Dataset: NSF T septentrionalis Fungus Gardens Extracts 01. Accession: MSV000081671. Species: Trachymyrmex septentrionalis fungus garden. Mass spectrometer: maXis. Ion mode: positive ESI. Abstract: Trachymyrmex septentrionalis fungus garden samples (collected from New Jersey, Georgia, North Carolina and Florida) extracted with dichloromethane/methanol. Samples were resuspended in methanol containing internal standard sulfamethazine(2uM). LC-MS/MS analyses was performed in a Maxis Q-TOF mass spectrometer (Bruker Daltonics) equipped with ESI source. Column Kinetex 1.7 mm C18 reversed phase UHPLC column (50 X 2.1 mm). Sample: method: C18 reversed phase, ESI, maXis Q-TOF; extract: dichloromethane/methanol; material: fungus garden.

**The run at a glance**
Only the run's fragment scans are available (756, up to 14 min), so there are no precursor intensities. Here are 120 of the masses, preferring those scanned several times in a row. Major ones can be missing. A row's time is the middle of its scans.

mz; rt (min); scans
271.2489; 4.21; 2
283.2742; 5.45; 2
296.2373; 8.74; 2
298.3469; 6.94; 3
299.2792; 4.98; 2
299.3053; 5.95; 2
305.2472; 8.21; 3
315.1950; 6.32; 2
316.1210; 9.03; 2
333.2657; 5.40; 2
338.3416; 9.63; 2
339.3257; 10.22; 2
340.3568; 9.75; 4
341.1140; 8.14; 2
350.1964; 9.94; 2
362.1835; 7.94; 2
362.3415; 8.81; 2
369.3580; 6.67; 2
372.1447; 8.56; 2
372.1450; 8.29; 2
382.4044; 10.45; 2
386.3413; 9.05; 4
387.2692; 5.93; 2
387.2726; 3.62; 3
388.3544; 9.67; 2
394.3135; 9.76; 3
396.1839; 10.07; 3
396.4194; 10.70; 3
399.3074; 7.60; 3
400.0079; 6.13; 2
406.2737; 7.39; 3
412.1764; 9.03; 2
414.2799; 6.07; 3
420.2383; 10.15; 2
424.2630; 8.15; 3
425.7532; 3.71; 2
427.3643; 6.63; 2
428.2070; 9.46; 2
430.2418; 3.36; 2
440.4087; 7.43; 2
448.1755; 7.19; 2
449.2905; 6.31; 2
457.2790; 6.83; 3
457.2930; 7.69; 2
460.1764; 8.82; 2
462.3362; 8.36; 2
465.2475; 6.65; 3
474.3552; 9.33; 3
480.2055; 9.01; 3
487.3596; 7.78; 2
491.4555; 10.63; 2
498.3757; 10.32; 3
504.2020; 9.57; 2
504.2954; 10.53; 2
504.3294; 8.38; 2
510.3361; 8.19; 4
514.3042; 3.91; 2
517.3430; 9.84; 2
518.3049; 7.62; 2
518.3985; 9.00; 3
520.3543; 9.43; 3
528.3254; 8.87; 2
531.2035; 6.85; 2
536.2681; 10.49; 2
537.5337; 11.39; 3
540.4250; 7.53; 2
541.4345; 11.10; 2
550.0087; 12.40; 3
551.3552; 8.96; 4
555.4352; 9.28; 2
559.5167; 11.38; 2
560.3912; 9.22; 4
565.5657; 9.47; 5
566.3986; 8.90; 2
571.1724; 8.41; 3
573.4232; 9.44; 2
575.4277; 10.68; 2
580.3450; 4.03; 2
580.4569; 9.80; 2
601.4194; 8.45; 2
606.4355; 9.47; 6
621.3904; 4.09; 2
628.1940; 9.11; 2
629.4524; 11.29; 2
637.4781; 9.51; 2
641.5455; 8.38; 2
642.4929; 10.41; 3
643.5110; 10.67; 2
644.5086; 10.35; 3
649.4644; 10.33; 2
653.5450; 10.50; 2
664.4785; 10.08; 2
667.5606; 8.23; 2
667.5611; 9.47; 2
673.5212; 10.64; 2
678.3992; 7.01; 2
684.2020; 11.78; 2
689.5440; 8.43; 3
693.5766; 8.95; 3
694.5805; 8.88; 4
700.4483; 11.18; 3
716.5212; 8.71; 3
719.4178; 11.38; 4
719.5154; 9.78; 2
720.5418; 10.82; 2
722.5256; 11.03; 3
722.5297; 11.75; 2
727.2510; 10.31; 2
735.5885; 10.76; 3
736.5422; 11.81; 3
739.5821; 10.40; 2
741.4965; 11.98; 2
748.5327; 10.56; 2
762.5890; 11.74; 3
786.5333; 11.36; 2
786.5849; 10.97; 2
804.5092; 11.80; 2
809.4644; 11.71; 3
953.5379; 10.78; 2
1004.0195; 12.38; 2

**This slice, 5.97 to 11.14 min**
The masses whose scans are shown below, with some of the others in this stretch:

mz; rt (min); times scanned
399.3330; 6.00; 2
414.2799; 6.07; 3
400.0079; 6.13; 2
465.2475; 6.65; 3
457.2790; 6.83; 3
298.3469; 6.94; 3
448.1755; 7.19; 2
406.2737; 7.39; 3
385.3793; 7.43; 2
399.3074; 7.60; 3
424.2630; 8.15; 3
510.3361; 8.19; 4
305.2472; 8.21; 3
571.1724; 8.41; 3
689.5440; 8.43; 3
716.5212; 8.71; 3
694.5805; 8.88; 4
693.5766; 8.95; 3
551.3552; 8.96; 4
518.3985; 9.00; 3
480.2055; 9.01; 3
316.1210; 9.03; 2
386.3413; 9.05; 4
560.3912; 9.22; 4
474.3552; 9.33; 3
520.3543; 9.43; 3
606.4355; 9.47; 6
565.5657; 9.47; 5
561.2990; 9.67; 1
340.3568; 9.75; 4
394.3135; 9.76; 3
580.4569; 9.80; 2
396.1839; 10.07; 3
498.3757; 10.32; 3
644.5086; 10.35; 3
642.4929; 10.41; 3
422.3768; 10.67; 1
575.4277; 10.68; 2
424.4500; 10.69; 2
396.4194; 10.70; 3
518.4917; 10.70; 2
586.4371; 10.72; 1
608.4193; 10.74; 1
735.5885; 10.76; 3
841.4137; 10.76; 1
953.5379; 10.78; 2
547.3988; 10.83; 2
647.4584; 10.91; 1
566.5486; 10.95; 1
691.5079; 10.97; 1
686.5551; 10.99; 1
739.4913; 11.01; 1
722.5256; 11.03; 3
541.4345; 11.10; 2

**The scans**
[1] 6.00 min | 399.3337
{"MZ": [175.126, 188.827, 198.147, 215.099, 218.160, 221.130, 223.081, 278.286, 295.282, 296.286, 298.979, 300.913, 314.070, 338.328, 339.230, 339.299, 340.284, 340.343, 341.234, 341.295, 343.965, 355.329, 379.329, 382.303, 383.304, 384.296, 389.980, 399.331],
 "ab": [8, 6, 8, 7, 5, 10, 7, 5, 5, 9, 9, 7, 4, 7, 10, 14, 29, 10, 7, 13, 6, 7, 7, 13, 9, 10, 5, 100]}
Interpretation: Best ion formula, uncertain: C21H43N4O3+. This scan alone may not settle the call.

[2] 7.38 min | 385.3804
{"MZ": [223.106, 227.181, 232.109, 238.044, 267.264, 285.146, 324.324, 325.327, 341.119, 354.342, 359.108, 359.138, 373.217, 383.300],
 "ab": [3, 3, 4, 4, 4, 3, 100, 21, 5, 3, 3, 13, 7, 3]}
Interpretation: Best ion formula, uncertain: C23H49N2O2+. This scan alone may not settle the call.

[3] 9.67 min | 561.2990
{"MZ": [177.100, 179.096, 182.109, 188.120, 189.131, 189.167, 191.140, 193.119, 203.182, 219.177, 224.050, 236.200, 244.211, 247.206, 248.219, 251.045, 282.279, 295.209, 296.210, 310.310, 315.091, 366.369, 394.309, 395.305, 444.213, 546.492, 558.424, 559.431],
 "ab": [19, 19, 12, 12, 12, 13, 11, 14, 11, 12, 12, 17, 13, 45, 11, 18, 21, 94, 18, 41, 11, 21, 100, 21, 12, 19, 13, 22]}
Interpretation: Candidate ion formulas, none certain: C30H45N2O6S+ 0.15.

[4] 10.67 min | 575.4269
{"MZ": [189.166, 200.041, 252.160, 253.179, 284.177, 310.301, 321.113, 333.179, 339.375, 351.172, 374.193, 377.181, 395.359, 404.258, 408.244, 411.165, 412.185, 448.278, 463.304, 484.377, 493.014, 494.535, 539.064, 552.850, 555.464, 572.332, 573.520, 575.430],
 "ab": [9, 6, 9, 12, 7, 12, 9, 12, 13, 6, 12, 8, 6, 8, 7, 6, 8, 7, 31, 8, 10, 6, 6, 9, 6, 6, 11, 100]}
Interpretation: Best ion formula, uncertain: C33H60NaO6+. This scan alone may not settle the call.

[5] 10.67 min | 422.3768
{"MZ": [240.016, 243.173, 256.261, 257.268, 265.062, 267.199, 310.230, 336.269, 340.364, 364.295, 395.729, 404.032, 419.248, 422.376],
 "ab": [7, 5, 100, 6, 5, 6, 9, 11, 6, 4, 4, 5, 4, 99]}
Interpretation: Best ion formula, uncertain: C30H48N+. This scan alone may not settle the call.

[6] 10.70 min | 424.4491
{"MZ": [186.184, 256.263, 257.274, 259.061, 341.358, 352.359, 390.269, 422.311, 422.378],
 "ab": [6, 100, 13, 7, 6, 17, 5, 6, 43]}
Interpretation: [M+H]+ of C28H57NO; a weak lead is N-dodecylhexadecanamide, CCCCCCCCCCCCCCCC(=O)NCCCCCCCCCCCC or something close to it. This scan alone may not settle the call. Confidence 0.59.
Peaks: 256.263 C16H34NO+ | 352.359 C23H46NO+ loss of C5H12

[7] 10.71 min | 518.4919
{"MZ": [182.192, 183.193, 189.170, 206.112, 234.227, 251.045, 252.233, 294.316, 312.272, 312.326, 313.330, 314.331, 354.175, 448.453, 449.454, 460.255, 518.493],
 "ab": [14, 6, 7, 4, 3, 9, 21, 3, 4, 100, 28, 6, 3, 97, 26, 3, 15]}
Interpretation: Best ion formula, uncertain: C34H64NO2+. This scan alone may not settle the call. Confidence 0.80.
Peaks: 252.233 C16H30NO+ | 312.326 C20H42NO+ | 448.453 C30H58NO+ loss of C4H6O | 518.493 C34H64NO2+ precursor

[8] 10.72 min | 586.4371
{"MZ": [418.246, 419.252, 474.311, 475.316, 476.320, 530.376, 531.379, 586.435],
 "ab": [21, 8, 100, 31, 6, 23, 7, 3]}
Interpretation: Ion C36H61NO3P+, likely [M+H]+ of C36H60NO3P; structure open. Confidence 0.77. Likely class: Benzene and substituted derivatives. This scan alone may not settle the call.
Peaks: 474.311 C28H45NO3P+ | 530.376 C32H53NO3P+ loss of C4H8 | 586.435 C36H61NO3P+ precursor
Possible structures for C36H60NO3P [M+H]+ (probability): CCCCN(CCCC)P(=O)(Oc1ccc(C(C)(C)C)cc1C(C)(C)C)Oc1ccc(C(C)(C)C)cc1C(C)(C)C (in silico): 9% | CC(C)(C)c1cc(C(C)(C)C)c(OP(N)(=O)Oc2c(C(C)(C)C)cc(C(C)(C)C)cc2C(C)(C)C)c(C(C)(C)C)c1 (in silico): 3% | not listed: 88%

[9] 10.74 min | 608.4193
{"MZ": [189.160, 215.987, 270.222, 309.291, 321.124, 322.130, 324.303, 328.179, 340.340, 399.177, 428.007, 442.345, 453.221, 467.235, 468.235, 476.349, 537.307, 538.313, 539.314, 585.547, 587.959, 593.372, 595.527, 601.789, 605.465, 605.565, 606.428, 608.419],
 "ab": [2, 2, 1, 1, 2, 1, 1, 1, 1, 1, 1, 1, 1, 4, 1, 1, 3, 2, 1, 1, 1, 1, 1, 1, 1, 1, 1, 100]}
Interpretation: Elutes with scan 8, and the two masses fit one molecule, C36H60NO3P, as [M+H]+ there and [M+Na]+ here. So this ion is probably C36H60NNaO3P+.

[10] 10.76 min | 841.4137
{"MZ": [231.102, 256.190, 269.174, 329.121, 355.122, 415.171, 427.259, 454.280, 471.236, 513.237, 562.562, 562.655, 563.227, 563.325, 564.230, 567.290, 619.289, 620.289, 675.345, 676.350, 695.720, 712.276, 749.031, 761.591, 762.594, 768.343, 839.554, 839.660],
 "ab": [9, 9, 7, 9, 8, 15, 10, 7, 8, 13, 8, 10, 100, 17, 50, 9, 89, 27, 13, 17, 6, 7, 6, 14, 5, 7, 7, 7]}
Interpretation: Tentatively CC(C)(C)c1cc(CCC(=O)OCC(COC(=O)CCc2ccc(O)cc2)(COC(=O)CCc2ccc(O)cc2)COC(=O)CCc2ccc(O)cc2)cc(C(C)(C)C)c1O (C49H60O12, [M+H]+). This scan alone may not settle the call. Confidence 0.59.
Peaks: 231.102 C14H15O3+ | 269.174 C15H25O4+ | 355.122 C13H23O11+ | 471.236 C27H35O7+ | 563.227 C32H35O9+ | 619.289 C36H43O9+ | 675.345 C47H47O4+
Possible structures for C49H60O12 [M+H]+ (probability): CC(C)(C)c1cc(CCC(=O)OCC(COC(=O)CCc2ccc(O)cc2)(COC(=O)CCc2ccc(O)cc2)COC(=O)CCc2ccc(O)cc2)cc(C(C)(C)C)c1O: 59% | not listed: 41%

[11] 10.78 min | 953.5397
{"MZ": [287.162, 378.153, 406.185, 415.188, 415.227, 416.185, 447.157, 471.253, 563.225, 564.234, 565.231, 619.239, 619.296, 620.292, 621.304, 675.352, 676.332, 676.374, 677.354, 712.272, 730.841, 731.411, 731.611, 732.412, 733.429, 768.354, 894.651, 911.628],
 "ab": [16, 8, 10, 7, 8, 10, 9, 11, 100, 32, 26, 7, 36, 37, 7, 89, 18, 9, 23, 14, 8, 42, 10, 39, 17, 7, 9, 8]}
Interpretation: Best ion formula, uncertain: C56H74N4NaO8+. This ion alone may not settle the call. Confidence 0.55.
Peaks: 287.162 C16H24NaO3+ | 415.227 C28H31O3+ | 416.185 C26H26NO4+ | 563.225 C31H32N4NaO5+ | 619.239 C35H36N2NaO7+ | 619.296 C33H44N2NaO8+ | 620.292 C32H43N3NaO8+ | 676.332 C39H47N3NaO6+ | 712.272 C41H41N2NaO8+• | 732.412 C47H55N3NaO3+ | 768.354 C46H51NNaO8+

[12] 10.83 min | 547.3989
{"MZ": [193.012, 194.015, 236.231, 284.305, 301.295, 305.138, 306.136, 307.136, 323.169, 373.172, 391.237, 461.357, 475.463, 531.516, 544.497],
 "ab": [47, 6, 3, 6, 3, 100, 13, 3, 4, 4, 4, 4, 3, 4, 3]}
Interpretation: [M+H]+ of C33H54O6; a weak lead is Tris(2-ethylhexyl)trimellitate, CCCCC(CC)COC(=O)c1ccc(C(=O)OCC(CC)CCCC)c(C(=O)OCC(CC)CCCC)c1 or something close to it. This scan alone may not settle the call. Confidence 0.53.
Peaks: 193.012 C9H5O5+ | 305.138 C17H21O5+
Possible structures for C33H54O6 [M+H]+ (probability): Tris(2-ethylhexyl)trimellitate, CCCCC(CC)COC(=O)c1ccc(C(=O)OCC(CC)CCCC)c(C(=O)OCC(CC)CCCC)c1: 36% | trioctyl benzene-1,2,4-tricarboxylate, CCCCCCCCOC(=O)c1ccc(C(=O)OCCCCCCCC)c(C(=O)OCCCCCCCC)c1: 18% | CCCCCC(C)COC(=O)c1ccc(C(=O)OCCC(C)CCCC)c(C(=O)OCCCCC(C)CC)c1: 5% | not listed: 41%

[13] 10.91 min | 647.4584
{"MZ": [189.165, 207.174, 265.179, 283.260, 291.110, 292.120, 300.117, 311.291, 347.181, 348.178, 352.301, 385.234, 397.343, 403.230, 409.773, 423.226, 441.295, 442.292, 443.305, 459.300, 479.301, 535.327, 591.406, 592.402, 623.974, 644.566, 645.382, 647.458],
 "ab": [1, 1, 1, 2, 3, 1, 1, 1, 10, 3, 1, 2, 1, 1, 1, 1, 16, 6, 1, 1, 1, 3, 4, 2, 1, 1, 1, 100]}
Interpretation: Composition C42H64O3P+; not identified further. This scan alone may not settle the call.

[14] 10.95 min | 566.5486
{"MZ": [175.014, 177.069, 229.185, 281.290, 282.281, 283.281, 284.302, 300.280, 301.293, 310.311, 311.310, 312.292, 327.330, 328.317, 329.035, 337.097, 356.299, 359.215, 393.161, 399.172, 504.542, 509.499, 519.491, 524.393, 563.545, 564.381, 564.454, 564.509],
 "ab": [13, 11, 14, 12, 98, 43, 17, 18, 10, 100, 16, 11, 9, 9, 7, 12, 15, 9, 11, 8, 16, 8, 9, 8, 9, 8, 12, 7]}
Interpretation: Tentatively the lipid Cer 36:1;O2 (C36H71NO3, [M+H]+).

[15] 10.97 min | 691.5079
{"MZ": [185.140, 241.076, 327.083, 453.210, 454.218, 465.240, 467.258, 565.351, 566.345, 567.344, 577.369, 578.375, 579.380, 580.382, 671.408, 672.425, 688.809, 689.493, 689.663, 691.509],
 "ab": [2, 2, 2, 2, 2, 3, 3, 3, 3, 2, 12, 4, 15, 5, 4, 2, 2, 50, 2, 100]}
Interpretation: Best ion formula, uncertain: C39H72NaO8+. This ion alone may not settle the call.

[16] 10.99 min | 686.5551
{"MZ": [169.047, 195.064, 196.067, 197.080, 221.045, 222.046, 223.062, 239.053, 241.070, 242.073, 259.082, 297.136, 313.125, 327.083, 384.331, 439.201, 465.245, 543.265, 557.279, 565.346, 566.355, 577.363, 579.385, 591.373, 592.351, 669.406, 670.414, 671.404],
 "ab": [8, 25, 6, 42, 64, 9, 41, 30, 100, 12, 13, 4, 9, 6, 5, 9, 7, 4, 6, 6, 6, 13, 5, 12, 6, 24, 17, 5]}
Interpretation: Best ion formula, uncertain: C39H76NO8+. This scan alone may not settle the call. Confidence 0.82.
Peaks: 197.080 C10H13O4+ | 221.045 C11H9O5+ | 241.070 C11H13O6+ | 259.082 C11H15O7+

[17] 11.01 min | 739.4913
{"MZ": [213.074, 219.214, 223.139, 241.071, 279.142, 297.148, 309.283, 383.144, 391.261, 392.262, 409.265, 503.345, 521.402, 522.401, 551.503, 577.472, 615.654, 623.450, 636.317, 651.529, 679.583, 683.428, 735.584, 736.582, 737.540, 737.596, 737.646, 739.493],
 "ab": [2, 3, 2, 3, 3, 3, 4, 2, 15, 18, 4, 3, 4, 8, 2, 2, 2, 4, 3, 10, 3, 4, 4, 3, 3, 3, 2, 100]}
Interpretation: Best ion formula, uncertain: C41H72O9P+. This ion alone may not settle the call.

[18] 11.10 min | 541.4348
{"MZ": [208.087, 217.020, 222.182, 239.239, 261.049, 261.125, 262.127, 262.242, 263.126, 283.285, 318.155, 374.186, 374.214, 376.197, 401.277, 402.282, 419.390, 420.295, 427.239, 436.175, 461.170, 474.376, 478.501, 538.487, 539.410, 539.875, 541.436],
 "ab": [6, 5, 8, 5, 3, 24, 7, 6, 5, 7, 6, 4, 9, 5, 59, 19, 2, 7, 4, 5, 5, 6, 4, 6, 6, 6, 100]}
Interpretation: Best ion formula, uncertain: C30H63NaO4P+.

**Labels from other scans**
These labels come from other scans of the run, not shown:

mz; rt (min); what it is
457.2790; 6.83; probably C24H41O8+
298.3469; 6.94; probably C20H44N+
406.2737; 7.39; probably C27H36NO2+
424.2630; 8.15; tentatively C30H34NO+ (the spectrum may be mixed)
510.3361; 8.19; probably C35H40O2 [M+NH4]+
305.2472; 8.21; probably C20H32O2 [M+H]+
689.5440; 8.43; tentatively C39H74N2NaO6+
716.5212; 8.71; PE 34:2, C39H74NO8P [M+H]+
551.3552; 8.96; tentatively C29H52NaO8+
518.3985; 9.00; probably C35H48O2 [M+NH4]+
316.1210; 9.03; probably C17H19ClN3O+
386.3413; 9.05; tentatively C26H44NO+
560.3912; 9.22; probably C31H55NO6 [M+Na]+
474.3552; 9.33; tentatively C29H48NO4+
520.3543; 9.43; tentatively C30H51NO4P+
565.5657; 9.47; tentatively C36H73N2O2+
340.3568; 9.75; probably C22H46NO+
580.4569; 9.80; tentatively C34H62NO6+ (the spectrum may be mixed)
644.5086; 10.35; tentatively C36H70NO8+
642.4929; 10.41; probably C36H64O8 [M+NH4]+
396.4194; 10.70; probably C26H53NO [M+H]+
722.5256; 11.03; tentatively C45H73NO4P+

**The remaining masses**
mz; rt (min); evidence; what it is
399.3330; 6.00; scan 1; tentatively C21H43N4O3+
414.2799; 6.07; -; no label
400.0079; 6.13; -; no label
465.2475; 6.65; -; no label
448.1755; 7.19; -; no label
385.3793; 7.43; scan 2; tentatively C23H49N2O2+
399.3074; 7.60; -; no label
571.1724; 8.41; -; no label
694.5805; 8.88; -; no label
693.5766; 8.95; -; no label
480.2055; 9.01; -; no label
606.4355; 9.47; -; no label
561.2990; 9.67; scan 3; no label
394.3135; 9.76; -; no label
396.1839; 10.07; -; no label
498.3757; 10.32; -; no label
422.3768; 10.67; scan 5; tentatively C30H48N+
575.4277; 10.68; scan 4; tentatively C33H60NaO6+
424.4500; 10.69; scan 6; tentatively N-dodecylhexadecanamide or an isomer, C28H57NO [M+H]+, usually a lab contaminant
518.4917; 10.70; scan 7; tentatively C34H64NO2+
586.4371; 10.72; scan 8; probably C36H60NO3P [M+H]+
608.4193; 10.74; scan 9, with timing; probably [M+Na]+ of the molecule that gives 586.4371 (C36H60NO3P)
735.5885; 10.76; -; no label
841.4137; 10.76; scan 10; tentatively CC(C)(C)c1cc(CCC(=O)OCC(COC(=O)CCc2ccc(O)cc2)(COC(=O)CCc2ccc(O)cc2)COC(=O)CCc2ccc(O)cc2)cc(C(C)(C)C)c1O, C49H60O12 [M+H]+, usually a lab contaminant
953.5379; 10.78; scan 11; tentatively C56H74N4NaO8+
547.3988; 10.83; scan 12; tentatively Tris(2-ethylhexyl)trimellitate or an isomer, C33H54O6 [M+H]+, usually a lab contaminant
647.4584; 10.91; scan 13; probably C42H64O3P+
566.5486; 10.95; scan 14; tentatively Cer 36:1;O2, C36H71NO3 [M+H]+
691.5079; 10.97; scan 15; tentatively C39H72NaO8+
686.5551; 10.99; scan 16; tentatively C39H76NO8+
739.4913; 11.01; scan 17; tentatively C41H72O9P+
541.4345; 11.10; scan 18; tentatively C30H63NaO4P+

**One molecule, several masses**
- At 10.72 min, 2 masses probably come from one molecule, C36H60NO3P: 586.4371 [M+H]+ and 608.4193 [M+Na]+.